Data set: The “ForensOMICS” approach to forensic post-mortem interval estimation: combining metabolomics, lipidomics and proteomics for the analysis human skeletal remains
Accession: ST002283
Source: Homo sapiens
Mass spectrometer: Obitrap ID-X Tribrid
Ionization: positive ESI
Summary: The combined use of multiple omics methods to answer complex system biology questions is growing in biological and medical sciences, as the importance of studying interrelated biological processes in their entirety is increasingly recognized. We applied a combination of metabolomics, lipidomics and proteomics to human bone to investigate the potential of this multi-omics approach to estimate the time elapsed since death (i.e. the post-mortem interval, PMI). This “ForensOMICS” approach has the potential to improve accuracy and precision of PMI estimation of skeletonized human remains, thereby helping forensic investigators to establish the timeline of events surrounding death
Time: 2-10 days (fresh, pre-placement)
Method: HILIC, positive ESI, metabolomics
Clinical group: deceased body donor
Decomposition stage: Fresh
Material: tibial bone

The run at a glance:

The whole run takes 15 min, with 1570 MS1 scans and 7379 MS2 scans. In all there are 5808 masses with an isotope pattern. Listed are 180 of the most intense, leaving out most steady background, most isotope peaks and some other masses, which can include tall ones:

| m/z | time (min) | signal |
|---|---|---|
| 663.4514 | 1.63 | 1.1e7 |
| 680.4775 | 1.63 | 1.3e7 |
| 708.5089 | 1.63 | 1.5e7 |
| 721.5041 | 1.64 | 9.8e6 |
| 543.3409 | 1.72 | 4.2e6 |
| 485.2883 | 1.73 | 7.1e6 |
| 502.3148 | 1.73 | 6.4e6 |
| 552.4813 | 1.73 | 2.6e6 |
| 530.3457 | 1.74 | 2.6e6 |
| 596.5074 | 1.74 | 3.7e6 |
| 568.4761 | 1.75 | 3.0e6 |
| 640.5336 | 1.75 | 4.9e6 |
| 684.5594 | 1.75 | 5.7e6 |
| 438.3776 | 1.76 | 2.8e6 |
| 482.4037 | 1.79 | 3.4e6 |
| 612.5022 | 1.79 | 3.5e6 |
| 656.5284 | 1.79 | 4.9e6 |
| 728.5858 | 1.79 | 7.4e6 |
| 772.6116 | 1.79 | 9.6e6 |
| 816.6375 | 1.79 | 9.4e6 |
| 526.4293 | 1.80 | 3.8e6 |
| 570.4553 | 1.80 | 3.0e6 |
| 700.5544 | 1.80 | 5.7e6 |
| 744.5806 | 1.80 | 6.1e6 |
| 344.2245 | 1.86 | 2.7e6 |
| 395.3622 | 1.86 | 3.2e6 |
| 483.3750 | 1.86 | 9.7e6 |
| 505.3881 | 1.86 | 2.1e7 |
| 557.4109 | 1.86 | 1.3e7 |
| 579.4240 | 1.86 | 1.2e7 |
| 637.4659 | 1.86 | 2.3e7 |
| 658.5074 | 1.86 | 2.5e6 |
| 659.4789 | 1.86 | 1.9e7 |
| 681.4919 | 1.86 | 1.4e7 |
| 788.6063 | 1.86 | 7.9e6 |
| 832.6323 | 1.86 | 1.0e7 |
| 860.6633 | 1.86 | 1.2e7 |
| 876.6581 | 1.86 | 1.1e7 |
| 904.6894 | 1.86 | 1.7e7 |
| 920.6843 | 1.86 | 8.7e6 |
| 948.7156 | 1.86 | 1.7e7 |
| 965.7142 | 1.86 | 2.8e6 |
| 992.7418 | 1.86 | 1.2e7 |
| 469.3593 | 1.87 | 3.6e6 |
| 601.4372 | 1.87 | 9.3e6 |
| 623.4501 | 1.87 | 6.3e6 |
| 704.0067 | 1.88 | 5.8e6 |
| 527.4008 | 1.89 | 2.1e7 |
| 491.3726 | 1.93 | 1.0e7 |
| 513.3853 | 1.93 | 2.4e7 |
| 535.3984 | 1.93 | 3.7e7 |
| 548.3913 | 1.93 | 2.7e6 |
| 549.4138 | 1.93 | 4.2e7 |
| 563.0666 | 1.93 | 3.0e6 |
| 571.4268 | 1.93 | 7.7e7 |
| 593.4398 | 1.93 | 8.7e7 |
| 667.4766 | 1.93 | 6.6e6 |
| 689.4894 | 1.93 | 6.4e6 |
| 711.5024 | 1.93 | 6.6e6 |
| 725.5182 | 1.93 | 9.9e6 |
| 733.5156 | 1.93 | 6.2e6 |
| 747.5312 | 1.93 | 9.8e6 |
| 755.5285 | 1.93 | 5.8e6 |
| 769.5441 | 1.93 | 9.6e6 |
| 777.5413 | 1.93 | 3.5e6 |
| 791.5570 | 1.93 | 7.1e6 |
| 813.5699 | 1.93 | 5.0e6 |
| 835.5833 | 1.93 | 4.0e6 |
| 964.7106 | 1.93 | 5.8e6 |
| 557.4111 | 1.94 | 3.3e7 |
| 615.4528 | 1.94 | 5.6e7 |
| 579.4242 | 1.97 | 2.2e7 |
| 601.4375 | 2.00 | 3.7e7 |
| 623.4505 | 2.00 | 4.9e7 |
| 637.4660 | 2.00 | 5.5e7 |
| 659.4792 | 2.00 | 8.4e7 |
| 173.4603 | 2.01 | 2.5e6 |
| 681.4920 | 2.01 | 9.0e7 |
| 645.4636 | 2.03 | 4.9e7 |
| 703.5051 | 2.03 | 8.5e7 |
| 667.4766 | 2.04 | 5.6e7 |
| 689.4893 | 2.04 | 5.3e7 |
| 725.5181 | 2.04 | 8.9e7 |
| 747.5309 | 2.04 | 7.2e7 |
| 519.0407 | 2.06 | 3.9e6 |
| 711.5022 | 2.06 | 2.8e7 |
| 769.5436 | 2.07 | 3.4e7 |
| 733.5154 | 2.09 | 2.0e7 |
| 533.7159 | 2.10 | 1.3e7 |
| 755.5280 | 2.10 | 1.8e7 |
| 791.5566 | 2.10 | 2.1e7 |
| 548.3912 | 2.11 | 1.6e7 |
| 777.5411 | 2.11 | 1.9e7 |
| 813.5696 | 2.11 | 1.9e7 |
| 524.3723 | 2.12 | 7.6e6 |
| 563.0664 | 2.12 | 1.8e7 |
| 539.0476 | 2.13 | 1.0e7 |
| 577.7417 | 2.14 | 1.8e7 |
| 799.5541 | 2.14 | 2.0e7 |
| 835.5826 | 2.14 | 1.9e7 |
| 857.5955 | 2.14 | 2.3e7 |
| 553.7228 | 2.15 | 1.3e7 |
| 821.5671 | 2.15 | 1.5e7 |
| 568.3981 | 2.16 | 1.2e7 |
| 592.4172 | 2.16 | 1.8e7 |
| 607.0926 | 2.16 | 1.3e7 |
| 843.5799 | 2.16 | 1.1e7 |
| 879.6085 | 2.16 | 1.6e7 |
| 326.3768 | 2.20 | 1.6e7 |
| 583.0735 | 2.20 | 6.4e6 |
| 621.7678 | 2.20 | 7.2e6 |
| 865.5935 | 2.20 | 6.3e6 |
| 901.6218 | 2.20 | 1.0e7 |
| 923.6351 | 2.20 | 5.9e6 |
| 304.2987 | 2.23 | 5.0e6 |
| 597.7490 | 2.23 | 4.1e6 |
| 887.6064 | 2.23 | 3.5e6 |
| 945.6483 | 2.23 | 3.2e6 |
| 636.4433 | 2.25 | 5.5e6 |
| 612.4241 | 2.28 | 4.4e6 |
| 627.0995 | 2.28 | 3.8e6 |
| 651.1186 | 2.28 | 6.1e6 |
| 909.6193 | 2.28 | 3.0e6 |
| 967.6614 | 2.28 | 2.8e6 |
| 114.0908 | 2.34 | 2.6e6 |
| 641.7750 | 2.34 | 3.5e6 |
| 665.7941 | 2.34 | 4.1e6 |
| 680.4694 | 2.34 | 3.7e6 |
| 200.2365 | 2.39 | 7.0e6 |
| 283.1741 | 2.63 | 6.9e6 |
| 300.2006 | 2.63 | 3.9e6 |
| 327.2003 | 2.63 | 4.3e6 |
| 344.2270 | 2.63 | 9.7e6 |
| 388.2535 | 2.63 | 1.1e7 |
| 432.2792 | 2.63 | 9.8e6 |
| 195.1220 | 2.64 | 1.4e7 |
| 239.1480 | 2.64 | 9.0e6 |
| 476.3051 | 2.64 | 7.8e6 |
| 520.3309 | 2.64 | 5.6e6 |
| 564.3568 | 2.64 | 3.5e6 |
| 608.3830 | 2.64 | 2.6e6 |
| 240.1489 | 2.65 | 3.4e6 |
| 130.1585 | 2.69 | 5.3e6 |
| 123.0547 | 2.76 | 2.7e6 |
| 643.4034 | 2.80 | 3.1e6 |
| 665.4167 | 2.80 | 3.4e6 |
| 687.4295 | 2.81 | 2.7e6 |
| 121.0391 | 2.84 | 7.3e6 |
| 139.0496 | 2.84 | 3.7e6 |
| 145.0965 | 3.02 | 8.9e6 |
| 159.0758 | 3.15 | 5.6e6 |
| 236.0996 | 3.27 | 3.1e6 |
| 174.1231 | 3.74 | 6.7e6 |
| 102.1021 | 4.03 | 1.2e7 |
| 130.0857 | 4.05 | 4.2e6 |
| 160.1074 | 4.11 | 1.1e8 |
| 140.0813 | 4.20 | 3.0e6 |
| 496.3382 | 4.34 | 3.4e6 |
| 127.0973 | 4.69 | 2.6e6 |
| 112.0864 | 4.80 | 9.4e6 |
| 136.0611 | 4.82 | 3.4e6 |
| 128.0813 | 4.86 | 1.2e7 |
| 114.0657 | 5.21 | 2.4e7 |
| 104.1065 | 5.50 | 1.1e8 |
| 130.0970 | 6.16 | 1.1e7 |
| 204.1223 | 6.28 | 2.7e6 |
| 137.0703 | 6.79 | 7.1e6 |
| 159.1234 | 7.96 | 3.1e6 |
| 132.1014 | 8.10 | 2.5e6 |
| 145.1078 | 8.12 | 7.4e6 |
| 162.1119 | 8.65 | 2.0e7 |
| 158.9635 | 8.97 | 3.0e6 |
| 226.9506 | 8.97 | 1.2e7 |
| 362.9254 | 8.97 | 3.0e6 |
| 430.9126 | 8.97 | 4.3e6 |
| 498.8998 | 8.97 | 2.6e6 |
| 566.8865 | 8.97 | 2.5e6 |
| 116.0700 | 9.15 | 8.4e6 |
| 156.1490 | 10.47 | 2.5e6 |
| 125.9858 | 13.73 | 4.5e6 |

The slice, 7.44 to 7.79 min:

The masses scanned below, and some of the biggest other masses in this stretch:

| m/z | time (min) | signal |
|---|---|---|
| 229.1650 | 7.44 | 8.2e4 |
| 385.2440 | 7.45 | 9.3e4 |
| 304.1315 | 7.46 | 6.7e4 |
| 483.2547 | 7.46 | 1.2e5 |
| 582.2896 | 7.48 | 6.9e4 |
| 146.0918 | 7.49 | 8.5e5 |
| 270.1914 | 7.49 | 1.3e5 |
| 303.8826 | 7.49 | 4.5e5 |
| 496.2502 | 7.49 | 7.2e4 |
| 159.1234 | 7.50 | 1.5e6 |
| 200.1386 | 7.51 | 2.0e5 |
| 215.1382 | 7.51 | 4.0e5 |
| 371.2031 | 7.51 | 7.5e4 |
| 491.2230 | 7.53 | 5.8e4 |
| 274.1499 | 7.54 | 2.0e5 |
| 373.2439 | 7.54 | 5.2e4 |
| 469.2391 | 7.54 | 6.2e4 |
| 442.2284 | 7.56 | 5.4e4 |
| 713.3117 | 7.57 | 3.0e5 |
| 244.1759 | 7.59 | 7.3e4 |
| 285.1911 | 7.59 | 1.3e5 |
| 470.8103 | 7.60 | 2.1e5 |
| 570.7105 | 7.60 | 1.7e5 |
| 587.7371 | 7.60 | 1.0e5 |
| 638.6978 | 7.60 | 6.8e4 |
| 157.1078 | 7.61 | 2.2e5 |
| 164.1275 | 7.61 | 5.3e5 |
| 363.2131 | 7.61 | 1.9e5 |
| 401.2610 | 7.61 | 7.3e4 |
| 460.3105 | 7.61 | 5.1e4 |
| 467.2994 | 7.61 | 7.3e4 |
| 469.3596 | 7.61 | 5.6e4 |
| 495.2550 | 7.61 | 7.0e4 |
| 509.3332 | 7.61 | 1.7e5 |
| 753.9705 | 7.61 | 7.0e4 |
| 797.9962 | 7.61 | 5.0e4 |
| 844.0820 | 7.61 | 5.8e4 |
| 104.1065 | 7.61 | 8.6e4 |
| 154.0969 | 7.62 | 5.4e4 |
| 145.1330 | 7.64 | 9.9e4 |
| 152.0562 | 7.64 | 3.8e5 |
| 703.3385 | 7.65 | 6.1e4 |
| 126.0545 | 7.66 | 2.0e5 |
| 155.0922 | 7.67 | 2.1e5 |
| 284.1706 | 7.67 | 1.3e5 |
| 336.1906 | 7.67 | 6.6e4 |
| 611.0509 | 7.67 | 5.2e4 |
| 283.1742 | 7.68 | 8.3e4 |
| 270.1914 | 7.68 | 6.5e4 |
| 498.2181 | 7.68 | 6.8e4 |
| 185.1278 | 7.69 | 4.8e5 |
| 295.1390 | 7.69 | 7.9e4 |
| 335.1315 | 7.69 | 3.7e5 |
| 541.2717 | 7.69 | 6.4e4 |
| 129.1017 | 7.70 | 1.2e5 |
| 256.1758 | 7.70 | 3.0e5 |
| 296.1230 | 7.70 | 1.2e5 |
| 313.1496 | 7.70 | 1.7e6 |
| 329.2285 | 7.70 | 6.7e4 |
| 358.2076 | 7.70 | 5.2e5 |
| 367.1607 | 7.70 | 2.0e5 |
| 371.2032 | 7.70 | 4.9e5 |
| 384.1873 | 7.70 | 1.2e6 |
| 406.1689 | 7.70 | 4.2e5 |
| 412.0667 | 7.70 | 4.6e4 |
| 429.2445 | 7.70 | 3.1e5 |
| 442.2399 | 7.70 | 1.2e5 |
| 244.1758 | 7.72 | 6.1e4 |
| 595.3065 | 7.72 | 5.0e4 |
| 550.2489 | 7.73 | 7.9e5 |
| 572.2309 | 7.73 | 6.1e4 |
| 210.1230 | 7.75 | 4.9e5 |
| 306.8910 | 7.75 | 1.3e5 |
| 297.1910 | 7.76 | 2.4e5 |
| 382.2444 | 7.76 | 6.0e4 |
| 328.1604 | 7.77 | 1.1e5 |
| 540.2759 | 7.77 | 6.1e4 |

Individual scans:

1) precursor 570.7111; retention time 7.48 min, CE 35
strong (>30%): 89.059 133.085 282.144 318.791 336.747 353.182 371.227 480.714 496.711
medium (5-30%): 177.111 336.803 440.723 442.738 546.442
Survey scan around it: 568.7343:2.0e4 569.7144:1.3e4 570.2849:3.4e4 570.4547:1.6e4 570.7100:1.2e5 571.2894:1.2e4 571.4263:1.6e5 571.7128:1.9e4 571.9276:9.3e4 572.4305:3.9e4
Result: Likely inorganic or metal-containing ion. A better scan would help confirm this.

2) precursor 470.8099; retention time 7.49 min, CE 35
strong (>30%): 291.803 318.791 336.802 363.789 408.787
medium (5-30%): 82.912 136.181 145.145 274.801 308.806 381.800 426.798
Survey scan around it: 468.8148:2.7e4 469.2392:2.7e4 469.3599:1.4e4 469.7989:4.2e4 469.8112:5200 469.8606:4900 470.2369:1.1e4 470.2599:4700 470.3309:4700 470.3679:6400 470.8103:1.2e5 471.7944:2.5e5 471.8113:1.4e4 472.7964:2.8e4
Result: Likely inorganic or metal-containing ion.

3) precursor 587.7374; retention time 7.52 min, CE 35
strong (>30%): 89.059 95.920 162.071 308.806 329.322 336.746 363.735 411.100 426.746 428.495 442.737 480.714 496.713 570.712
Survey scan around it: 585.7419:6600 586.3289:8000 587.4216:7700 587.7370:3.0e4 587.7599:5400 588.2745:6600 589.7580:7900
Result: Likely inorganic or metal-containing ion.

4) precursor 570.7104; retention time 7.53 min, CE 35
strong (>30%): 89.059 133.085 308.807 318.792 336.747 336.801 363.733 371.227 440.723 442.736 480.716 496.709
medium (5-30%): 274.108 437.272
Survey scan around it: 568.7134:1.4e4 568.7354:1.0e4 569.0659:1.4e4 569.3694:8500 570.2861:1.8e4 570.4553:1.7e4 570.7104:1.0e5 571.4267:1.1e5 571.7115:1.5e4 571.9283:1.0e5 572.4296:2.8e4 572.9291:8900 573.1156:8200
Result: Likely inorganic or metal-containing ion.

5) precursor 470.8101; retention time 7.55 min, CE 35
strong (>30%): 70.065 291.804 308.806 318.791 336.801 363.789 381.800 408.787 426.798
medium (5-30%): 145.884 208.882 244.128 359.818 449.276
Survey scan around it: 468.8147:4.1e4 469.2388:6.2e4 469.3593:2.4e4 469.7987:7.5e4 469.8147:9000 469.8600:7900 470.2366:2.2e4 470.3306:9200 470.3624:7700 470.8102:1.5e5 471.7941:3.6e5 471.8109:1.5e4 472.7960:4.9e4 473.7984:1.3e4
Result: Likely inorganic or metal-containing ion.

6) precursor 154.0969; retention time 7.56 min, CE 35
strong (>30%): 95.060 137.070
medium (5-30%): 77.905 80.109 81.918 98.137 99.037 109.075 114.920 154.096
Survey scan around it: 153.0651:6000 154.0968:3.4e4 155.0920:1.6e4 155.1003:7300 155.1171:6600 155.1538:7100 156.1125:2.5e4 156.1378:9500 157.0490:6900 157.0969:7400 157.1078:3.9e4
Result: Ion C7H12N3O+, likely [M+H]+ of C7H11N3O; structure open.
Peak assignments: 154.096 precursor | 137.070 C7H9N2O+ loss of NH3 | 109.075 C6H9N2+ loss of CH3NO | 95.060 C5H7N2+ loss of C2H5NO

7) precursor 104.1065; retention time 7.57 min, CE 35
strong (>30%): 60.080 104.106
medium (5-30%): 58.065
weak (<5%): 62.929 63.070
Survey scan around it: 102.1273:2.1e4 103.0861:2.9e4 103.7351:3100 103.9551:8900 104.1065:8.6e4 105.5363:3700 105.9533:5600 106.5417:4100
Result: [M]+ of C5H14NO; best candidate, uncertain: Choline, C[N+](C)(C)CCO.
Peak assignments: 104.106 precursor | 60.080 C3H10N+ loss of C2H4O | 58.065 C3H8N+ loss of C2H6O
Ranked candidates for C5H14NO [M]+: Choline, C[N+](C)(C)CCO (58%) | not listed (42%)

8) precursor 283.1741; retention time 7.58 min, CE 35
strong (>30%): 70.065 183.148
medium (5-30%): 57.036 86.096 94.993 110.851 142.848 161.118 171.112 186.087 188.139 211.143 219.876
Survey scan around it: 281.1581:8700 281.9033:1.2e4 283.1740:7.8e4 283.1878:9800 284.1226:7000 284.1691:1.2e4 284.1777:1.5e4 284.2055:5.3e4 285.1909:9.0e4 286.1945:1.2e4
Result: Ion formula probably C13H23N4O3+.
Peak assignments: 211.143 C11H19N2O2+ loss of C2H4N2O | 188.139 C8H18N3O2+ loss of C5H5NO | 183.148 C10H19N2O+ | 171.112 C8H15N2O2+ | 86.096 C5H12N+ | 70.065 C4H8N+

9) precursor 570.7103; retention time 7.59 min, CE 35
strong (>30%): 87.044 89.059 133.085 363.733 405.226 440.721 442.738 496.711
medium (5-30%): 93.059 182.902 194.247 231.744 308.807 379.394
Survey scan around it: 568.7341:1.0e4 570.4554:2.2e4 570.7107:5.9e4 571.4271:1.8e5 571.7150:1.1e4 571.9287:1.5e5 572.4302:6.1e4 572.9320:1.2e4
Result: Likely inorganic or metal-containing ion. A better scan would help confirm this.

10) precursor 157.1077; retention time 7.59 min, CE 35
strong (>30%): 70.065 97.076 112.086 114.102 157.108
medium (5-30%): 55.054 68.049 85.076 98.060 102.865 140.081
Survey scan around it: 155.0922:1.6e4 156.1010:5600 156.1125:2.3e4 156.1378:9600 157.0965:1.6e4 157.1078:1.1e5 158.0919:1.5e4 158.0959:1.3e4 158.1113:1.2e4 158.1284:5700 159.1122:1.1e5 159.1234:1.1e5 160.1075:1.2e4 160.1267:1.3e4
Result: Ion formula C6H13N4O+; adduct and structure open.
Peak assignments: 157.108 precursor | 140.081 C6H10N3O+ loss of NH3 | 114.102 C5H12N3+ loss of HNCO | 112.086 C5H10N3+ loss of CH3NO | 98.060 C5H8NO+ loss of CH5N3 | 97.076 C5H9N2+ loss of CH4N2O | 85.076 C4H9N2+ loss of C2H4N2O | 70.065 C4H8N+ loss of C2H5N3O | 68.049 C4H6N+ loss of C2H7N3O | 55.054 C4H7+

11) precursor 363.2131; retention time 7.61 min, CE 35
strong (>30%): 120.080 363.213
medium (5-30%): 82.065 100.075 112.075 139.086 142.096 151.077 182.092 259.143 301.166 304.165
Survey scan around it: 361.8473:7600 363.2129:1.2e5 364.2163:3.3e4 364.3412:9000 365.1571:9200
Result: Ion C17H27N6O3+, likely [M+H]+ of C17H26N6O3; structure open.
Peak assignments: 363.213 precursor | 304.165 C16H22N3O3+ loss of CH5N3 | 259.143 C15H19N2O2+ | 182.092 C8H12N3O2+ | 142.096 C6H12N3O+ | 139.086 C7H11N2O+ | 120.080 C8H10N+ | 112.075 C6H10NO+ | 100.075 C5H10NO+ | 82.065 C5H8N+
Ranked candidates for C17H26N6O3 [M+H]+: NC(=O)C(Cc1ccccc1)NC(=O)CNC(=O)CCCCN=C(N)N (in silico) (20%) | not listed (80%)

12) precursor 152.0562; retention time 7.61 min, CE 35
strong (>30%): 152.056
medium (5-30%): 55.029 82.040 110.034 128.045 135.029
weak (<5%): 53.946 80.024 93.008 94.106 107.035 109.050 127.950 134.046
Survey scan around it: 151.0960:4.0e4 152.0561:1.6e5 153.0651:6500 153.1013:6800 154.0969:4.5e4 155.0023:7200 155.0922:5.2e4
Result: Ion formula C5H6N5O+; adduct and structure open. Class: Imidazopyrimidines.
Peak assignments: 152.056 precursor | 135.029 C5H3N4O+ loss of NH3 | 134.046 C5H4N5+ loss of H2O | 110.034 C4H4N3O+ loss of CH2N2 | 109.050 C4H5N4+ loss of HNCO | 107.035 C4H3N4+ loss of CH3NO | 93.008 C4HN2O+ loss of CH5N3 | 82.040 C3H4N3+ loss of C2H2N2O | 80.024 C3H2N3+ loss of C2H4N2O | 55.029 C2H3N2+ loss of C3H3N3O

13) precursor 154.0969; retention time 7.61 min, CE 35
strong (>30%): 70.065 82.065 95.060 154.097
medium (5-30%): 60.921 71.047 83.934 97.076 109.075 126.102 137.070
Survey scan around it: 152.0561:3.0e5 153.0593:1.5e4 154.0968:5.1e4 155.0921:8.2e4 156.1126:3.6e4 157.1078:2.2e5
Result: Ion C7H12N3O+, likely [M+H]+ of C7H11N3O; structure open.
Peak assignments: 154.097 precursor | 137.070 C7H9N2O+ loss of NH3 | 126.102 C6H12N3+ loss of CO | 109.075 C6H9N2+ loss of CH3NO | 97.076 C5H9N2+ loss of C2H3NO | 95.060 C5H7N2+ loss of C2H5NO | 82.065 C5H8N+ loss of C2H4N2O | 70.065 C4H8N+ loss of C3H4N2O

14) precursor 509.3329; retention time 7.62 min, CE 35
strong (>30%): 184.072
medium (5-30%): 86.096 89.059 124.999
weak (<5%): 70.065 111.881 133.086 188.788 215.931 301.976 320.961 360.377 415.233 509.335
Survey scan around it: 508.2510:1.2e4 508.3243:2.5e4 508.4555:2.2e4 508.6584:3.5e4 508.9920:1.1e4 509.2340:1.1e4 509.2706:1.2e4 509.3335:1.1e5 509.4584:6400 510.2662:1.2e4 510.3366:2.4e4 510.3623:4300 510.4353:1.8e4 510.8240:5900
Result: Ion formula C24H50N2O7P+; adduct and structure open.
Peak assignments: 509.335 precursor | 184.072 C5H15NO4P+ | 124.999 C2H6O4P+ | 86.096 C5H12N+
Ranked candidates for C24H49N2O7P [M+H]+: CCCCCCCCCCCCCCCC(=O)NC(COP(=O)([O-])OCC[N+](C)(C)C)C(=O)O (14%) | not listed (86%)

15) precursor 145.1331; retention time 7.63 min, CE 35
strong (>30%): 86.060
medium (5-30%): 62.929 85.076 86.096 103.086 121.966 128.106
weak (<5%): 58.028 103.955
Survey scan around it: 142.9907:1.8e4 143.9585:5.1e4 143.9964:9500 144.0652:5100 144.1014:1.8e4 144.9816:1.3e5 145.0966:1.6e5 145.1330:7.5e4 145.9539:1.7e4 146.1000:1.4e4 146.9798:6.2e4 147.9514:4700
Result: Ion C7H17N2O+, likely [M+H]+ of C7H16N2O; structure open.
Peak assignments: 128.106 C7H14NO+ loss of NH3 | 103.086 C4H11N2O+ loss of C3H6 | 86.096 C5H12N+ loss of C2H5NO | 86.060 C4H8NO+ loss of C3H9N | 85.076 C4H9N2+ loss of C3H8O | 58.028 C2H4NO+ loss of C5H13N

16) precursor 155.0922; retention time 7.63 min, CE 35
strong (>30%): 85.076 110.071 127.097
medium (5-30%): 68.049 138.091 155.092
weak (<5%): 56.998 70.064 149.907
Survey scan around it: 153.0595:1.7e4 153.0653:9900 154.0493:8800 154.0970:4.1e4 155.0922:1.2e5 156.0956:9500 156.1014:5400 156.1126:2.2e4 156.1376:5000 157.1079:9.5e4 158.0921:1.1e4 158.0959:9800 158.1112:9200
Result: Ion C6H11N4O+, likely [M+H]+ of C6H10N4O; structure open.
Peak assignments: 155.092 precursor | 127.097 C5H11N4+ loss of CO | 110.071 C5H8N3+ loss of CH3NO | 85.076 C4H9N2+ loss of C2H2N2O | 68.049 C4H6N+ loss of C2H5N3O

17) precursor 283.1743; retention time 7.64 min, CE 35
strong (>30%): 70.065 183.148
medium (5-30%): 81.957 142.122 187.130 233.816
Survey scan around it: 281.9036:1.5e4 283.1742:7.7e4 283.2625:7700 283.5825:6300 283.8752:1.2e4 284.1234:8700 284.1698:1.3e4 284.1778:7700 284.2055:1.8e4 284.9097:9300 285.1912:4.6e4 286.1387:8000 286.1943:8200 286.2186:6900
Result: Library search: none. No formula scored well.

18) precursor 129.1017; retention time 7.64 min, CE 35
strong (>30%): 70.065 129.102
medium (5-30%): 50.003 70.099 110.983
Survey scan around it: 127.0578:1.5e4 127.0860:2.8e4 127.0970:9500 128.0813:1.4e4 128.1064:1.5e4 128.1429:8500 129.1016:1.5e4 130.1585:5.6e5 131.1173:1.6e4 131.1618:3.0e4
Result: Ion C6H13N2O+, likely [M+H]+ of C6H12N2O; structure open.
Peak assignments: 129.102 precursor | 70.065 C4H8N+ loss of C2H5NO | 50.003 C3N+

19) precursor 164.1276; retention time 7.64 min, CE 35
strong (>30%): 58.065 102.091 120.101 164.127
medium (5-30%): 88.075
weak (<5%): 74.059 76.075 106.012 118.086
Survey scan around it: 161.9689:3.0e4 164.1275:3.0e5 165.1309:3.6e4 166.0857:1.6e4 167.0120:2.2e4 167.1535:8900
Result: Ion formula C7H18NO3+; adduct and structure open.
Peak assignments: 164.127 precursor | 120.101 C5H14NO2+ loss of C2H4O | 118.086 C5H12NO2+ loss of C2H6O | 102.091 C5H12NO+ loss of C2H6O2 | 88.075 C4H10NO+ loss of C3H8O2 | 76.075 C3H10NO+ loss of C4H8O2 | 74.059 C3H8NO+ loss of C4H10O2 | 58.065 C3H8N+

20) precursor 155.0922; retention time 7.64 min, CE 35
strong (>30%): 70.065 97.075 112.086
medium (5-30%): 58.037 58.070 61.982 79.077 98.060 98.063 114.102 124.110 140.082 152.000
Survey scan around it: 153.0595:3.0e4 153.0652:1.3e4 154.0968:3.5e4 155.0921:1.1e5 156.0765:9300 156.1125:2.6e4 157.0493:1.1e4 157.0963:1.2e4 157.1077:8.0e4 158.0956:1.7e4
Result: Ion formula C6H11N4O+; adduct and structure open.
Peak assignments: 112.086 C5H10N3+ loss of HNCO | 98.060 C5H8NO+ loss of CH3N3 | 97.075 C5H9N2+ loss of CH2N2O | 70.065 C4H8N+ loss of C2H3N3O

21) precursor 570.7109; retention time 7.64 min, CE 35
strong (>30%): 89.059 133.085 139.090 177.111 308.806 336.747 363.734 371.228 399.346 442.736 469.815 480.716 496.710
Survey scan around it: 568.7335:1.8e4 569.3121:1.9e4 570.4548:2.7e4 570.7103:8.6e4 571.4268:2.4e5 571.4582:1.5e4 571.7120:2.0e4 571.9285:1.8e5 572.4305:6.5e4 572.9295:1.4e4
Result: Likely inorganic or metal-containing ion. A better scan would help confirm this.

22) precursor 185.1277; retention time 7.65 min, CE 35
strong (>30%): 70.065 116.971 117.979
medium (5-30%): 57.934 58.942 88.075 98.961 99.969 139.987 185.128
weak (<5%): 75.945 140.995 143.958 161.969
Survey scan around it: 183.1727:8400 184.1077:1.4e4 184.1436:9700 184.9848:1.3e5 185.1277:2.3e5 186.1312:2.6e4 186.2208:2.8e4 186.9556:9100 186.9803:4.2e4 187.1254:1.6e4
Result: Ion C9H17N2O2+, likely [M+H]+ of C9H16N2O2; structure open.
Peak assignments: 185.128 precursor | 88.075 C4H10NO+ loss of C5H7NO | 70.065 C4H8N+
Ranked candidates for C9H16N2O2 [M+H]+: morpholin-4-yl(pyrrolidin-2-yl)methanone, O=C(C1CCCN1)N1CCOCC1 (28%) | not listed (72%)

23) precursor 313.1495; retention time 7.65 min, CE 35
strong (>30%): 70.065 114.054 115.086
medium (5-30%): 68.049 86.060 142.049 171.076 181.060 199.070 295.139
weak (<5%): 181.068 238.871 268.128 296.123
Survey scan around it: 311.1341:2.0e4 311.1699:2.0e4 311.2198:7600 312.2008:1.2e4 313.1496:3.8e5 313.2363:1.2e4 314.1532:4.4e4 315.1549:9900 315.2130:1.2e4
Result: Ion formula C13H21N4O5+; adduct and structure open. Class: Carboxylic acids and derivatives.
Peak assignments: 295.139 C13H19N4O4+ loss of H2O | 199.070 C8H11N2O4+ | 181.060 C8H9N2O3+ | 171.076 C7H11N2O3+ | 142.049 C6H8NO3+ | 115.086 C5H11N2O+ | 114.054 C5H8NO2+ | 86.060 C4H8NO+ | 70.065 C4H8N+ | 68.049 C4H6N+

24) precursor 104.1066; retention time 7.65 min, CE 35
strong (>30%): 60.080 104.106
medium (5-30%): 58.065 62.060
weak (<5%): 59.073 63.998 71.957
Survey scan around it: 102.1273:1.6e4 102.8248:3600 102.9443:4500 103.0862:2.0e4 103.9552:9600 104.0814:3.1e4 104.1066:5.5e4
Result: Best structure, with high confidence: Choline, C[N+](C)(C)CCO (C5H14NO, [M]+).
Peak assignments: 104.106 precursor | 62.060 C2H8NO+ loss of C3H6 | 60.080 C3H10N+ protonated trimethylamine | 58.065 C3H8N+ dimethyliminium
Ranked candidates for C5H14NO [M]+: Choline, C[N+](C)(C)CCO (94%) | not listed (6%)

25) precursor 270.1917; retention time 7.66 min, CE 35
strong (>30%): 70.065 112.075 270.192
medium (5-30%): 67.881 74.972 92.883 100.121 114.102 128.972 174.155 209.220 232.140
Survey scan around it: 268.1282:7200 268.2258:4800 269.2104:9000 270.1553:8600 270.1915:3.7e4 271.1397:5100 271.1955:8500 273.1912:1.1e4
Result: Ion C12H24N5O2+, likely [M+H]+ of C12H23N5O2; structure open. A better scan would help confirm this.
Peak assignments: 270.192 precursor | 114.102 C5H12N3+ | 112.075 C6H10NO+ | 70.065 C4H8N+

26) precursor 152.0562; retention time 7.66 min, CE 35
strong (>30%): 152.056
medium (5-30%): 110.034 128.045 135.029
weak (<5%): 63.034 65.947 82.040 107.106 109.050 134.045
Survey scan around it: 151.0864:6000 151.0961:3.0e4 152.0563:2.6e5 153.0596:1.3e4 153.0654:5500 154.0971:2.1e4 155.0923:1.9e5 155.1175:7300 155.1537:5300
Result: [M+H]+, C5H5N5O, c1nc2[nH]c(N)nc(=O)c2[nH]1, guanine [level 2].
Peak assignments: 152.056 precursor | 135.029 C5H3N4O+ loss of NH3 | 134.045 C5H4N5+ loss of H2O | 110.034 C4H4N3O+ loss of CH2N2 | 109.050 C4H5N4+ loss of HNCO

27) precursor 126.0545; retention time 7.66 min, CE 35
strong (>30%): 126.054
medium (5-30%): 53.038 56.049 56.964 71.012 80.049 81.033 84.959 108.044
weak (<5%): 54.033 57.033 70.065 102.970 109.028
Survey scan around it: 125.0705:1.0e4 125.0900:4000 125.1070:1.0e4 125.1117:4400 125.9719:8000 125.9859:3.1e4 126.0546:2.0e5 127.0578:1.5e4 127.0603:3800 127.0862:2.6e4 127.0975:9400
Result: Ion C6H8NO2+, likely [M+H]+ of C6H7NO2; structure open.
Peak assignments: 126.054 precursor | 109.028 C6H5O2+ loss of NH3 | 108.044 C6H6NO+ loss of H2O | 81.033 C5H5O+ loss of CH3NO | 80.049 C5H6N+ loss of CH2O2 | 71.012 C3H3O2+ loss of C3H5N | 70.065 C4H8N+ loss of C2O2 | 57.033 C3H5O+ loss of C3H3NO | 56.049 C3H6N+ loss of C3H2O2 | 54.033 C3H4N+ loss of C3H4O2 | 53.038 C4H5+ loss of C2H3NO2
Ranked candidates for C6H7NO2 [M+H]+: 7-methyl-4H-1,4-oxazepin-5-one, CC1=CC(=O)NC=CO1 (9%) | 2-methyl-4H-1,4-oxazepin-5-one, CC1=CNC(=O)C=CO1 (6%) | Cc1occc(=O)c1N (in silico) (4%) | 2-methyl-1,4-oxazepin-6-ol, CC1=CN=CC(O)=CO1 (3%) | Cc1c(N)occc1=O (in silico) (3%) | not listed (75%)

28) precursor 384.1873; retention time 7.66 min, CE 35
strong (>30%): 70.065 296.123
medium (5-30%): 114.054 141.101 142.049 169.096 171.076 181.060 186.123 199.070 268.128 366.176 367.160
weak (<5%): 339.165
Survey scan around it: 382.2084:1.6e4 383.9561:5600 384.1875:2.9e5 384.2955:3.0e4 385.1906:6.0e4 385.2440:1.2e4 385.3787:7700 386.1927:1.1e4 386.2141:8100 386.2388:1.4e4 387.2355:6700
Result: Ion C16H26N5O6+, likely [M+H]+ of C16H25N5O6; structure open.
Peak assignments: 367.160 C16H23N4O6+ loss of NH3 | 366.176 C16H24N5O5+ loss of H2O | 339.165 C15H23N4O5+ loss of CH3NO | 296.123 C13H18N3O5+ loss of C3H8N2O | 268.128 C12H18N3O4+ | 199.070 C8H11N2O4+ | 186.123 C8H16N3O2+ | 181.060 C8H9N2O3+ | 171.076 C7H11N2O3+ | 169.096 C8H13N2O2+ | 142.049 C6H8NO3+ | 141.101 C7H13N2O+ | 114.054 C5H8NO2+ | 70.065 C4H8N+
Ranked candidates for C16H25N5O6 [M+H]+: CC(NC(=O)C1CCCN1C(=O)CNC(=O)C1CC(O)CN1C=O)C(N)=O (in silico) (19%) | not listed (81%)

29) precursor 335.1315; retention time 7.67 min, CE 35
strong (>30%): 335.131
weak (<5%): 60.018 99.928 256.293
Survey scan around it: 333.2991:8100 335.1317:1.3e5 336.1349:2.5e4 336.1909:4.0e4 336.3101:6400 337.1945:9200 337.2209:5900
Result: Appears at about the same time as scan 23, and together they fit one molecule, C13H20N4O5, as [M+H]+ there and [M+Na]+ here. That would make the ion C13H20N4NaO5+.

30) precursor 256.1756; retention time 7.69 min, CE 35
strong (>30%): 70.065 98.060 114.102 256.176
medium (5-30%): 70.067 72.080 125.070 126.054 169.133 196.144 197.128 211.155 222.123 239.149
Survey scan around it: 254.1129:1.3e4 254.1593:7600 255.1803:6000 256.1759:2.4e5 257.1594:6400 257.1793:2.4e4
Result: Ion C11H22N5O2+, likely [M+H]+ of C11H21N5O2; structure open.
Peak assignments: 256.176 precursor | 239.149 C11H19N4O2+ loss of NH3 | 211.155 C10H19N4O+ loss of CH3NO | 197.128 C10H17N2O2+ loss of CH5N3 | 196.144 C10H18N3O+ loss of CH4N2O | 169.133 C9H17N2O+ loss of C2H5N3O | 126.054 C6H8NO2+ | 125.070 C6H9N2O+ | 114.102 C5H12N3+ | 98.060 C5H8NO+ | 72.080 C4H10N+ | 70.065 C4H8N+
Ranked candidates for C11H21N5O2 [M+H]+: NC(N)=NCCCCNC(=O)C1CCCN1C=O (34%) | not listed (66%)

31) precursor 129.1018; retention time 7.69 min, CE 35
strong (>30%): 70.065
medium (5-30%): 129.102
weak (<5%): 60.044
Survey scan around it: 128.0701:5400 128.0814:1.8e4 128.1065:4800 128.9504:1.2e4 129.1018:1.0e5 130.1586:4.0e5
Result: Ion formula C6H13N2O+; adduct and structure open.
Peak assignments: 129.102 precursor | 70.065 C4H8N+ loss of C2H5NO
Ranked candidates for C6H12N2O [M+H]+: N-pyrrolidin-3-ylacetamide, CC(=O)NC1CCNC1 (14%) | not listed (86%)

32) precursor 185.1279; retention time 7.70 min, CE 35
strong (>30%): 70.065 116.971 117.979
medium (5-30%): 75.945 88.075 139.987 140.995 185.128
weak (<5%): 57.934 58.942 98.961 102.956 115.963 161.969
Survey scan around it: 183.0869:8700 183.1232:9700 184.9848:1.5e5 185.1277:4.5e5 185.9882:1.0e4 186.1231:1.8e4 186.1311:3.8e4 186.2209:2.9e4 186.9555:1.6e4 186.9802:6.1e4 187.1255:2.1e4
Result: Ion C9H17N2O2+, likely [M+H]+ of C9H16N2O2; structure open.
Peak assignments: 185.128 precursor | 88.075 C4H10NO+ loss of C5H7NO | 70.065 C4H8N+
Ranked candidates for C9H16N2O2 [M+H]+: morpholin-4-yl(pyrrolidin-2-yl)methanone, O=C(C1CCCN1)N1CCOCC1 (28%) | not listed (72%)

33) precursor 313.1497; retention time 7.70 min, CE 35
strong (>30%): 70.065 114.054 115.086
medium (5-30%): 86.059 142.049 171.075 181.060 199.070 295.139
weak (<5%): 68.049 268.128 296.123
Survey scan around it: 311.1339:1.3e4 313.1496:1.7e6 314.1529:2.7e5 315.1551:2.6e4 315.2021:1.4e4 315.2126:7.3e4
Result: Ion formula C13H21N4O5+; adduct and structure open. Class: Carboxylic acids and derivatives.
Peak assignments: 295.139 C13H19N4O4+ loss of H2O | 199.070 C8H11N2O4+ | 181.060 C8H9N2O3+ | 171.075 C7H11N2O3+ | 142.049 C6H8NO3+ | 115.086 C5H11N2O+ | 114.054 C5H8NO2+ | 86.059 C4H8NO+ | 70.065 C4H8N+ | 68.049 C4H6N+

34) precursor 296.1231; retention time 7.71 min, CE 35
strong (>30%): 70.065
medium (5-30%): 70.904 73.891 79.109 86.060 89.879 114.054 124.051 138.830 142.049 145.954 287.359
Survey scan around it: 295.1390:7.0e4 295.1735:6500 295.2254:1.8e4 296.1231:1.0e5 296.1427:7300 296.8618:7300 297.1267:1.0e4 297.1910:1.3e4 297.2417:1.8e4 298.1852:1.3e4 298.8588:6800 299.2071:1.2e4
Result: Ion formula C13H18N3O5+; adduct and structure open.
Peak assignments: 142.049 C6H8NO3+ | 114.054 C5H8NO2+ | 86.060 C4H8NO+ | 70.065 C4H8N+

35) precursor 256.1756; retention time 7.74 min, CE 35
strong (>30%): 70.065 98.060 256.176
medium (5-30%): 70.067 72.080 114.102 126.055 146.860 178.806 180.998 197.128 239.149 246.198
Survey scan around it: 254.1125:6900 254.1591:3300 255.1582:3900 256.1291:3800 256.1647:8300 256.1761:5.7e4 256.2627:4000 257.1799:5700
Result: Ion C11H22N5O2+, likely [M+H]+ of C11H21N5O2; structure open. Class: Carboxylic acids and derivatives.
Peak assignments: 256.176 precursor | 239.149 C11H19N4O2+ loss of NH3 | 197.128 C10H17N2O2+ loss of CH5N3 | 126.055 C6H8NO2+ | 114.102 C5H12N3+ | 98.060 C5H8NO+ | 72.080 C4H10N+ | 70.065 C4H8N+
Ranked candidates for C11H21N5O2 [M+H]+: NC(N)=NCCCCNC(=O)C1CCCN1C=O (34%) | not listed (66%)

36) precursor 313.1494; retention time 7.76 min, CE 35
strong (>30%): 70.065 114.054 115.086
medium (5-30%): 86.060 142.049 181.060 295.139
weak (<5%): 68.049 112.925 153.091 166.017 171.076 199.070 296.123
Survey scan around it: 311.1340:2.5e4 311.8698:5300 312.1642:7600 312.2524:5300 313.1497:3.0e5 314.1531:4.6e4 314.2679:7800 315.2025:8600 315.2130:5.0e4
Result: Ion formula C13H21N4O5+; adduct and structure open.
Peak assignments: 295.139 C13H19N4O4+ loss of H2O | 199.070 C8H11N2O4+ | 181.060 C8H9N2O3+ | 171.076 C7H11N2O3+ | 142.049 C6H8NO3+ | 115.086 C5H11N2O+ | 114.054 C5H8NO2+ | 86.060 C4H8NO+ | 70.065 C4H8N+ | 68.049 C4H6N+

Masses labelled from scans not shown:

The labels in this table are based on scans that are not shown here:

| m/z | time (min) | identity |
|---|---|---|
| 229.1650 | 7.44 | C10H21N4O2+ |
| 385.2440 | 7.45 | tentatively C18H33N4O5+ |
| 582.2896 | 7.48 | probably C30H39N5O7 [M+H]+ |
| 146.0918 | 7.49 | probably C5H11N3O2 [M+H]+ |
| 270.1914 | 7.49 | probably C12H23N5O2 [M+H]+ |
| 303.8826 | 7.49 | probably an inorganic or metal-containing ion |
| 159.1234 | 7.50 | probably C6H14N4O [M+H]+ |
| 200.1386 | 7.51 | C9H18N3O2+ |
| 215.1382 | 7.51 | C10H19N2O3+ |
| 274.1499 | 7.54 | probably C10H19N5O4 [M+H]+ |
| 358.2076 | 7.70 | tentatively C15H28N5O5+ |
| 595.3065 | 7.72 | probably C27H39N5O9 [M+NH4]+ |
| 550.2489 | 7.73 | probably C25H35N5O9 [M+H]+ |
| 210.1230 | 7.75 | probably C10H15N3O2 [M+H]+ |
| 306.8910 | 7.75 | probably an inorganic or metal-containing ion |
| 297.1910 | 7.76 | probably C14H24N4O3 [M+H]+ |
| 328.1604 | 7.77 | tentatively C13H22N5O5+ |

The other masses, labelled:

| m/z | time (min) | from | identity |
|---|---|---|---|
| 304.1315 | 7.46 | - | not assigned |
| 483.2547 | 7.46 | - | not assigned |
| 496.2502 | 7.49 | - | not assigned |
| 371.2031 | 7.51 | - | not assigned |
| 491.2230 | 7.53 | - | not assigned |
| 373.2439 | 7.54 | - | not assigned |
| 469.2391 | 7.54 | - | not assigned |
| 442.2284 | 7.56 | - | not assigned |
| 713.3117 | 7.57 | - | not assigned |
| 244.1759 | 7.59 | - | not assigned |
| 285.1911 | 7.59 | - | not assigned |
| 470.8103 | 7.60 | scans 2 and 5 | probably an inorganic or metal-containing ion |
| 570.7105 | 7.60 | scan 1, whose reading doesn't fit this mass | not assigned |
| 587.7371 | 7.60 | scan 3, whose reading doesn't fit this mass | not assigned |
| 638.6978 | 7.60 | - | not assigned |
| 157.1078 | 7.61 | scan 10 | C6H13N4O+ |
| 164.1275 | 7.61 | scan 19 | C7H18NO3+ |
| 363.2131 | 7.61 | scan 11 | probably C17H26N6O3 [M+H]+ |
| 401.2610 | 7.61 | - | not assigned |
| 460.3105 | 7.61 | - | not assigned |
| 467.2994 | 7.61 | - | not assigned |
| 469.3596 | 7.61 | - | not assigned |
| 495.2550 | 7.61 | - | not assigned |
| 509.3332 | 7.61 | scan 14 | C24H50N2O7P+ |
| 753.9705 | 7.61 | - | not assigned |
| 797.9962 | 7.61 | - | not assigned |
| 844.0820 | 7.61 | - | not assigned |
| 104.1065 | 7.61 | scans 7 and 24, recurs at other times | Choline, C5H14NO [M]+ (perhaps background, or a peak's tail) |
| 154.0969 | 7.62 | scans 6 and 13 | probably C7H11N3O [M+H]+ |
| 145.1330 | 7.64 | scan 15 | probably C7H16N2O [M+H]+ |
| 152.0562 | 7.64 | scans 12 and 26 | putatively guanine, C5H5N5O [M+H]+ |
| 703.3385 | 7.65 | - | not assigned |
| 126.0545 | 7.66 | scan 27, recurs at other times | probably C6H7NO2 [M+H]+ (perhaps background, or a peak's tail) |
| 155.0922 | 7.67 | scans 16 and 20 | probably C6H10N4O [M+H]+ |
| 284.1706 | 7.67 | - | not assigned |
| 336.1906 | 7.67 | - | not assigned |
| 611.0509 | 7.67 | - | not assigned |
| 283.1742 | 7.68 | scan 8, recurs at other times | tentatively C13H23N4O3+ (perhaps background, or a peak's tail) |
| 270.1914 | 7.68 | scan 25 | probably C12H23N5O2 [M+H]+ |
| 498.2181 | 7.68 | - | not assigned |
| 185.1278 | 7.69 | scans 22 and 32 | probably C9H16N2O2 [M+H]+ |
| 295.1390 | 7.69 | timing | probably [M+H-H2O]+ of the molecule that gives 313.1496 (C13H20N4O5) |
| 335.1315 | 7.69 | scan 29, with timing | probably [M+Na]+ of the molecule that gives 313.1496 (C13H20N4O5) |
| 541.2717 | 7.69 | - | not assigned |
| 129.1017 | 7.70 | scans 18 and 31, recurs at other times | probably C6H12N2O [M+H]+ (perhaps background, or a peak's tail) |
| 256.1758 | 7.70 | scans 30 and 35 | probably C11H21N5O2 [M+H]+ |
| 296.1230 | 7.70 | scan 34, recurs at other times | C13H18N3O5+ (perhaps background, or a peak's tail) |
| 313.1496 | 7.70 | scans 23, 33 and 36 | C13H21N4O5+, which with 335.1315 and 295.1390 fits [M+H]+ of C13H20N4O5 |
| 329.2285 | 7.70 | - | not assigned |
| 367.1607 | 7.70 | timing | probably [M+H-NH3]+ of the molecule that gives 384.1873 (C16H25N5O6) |
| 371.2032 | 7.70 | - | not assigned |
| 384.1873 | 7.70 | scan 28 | probably C16H25N5O6 [M+H]+ |
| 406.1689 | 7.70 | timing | probably [M+Na]+ of the molecule that gives 384.1873 (C16H25N5O6) |
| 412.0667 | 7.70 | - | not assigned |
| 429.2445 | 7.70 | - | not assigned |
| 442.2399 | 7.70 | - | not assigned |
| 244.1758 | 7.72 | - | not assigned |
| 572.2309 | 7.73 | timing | probably [M+Na]+ of the molecule that gives 550.2489 (C25H35N5O9) |
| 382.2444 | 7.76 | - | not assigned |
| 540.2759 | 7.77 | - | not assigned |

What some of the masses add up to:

- At 7.70 min, 3 masses probably come from one molecule, C16H25N5O6: 384.1873 [M+H]+, 406.1689 [M+Na]+ and 367.1607 [M+H-NH3]+.
- At 7.70 min, 3 masses probably come from one molecule, C13H20N4O5: 313.1496 [M+H]+, 335.1315 [M+Na]+ and 295.1390 [M+H-H2O]+.
- At 7.73 min, 2 masses probably come from one molecule, C25H35N5O9: 550.2489 [M+H]+ and 572.2309 [M+Na]+.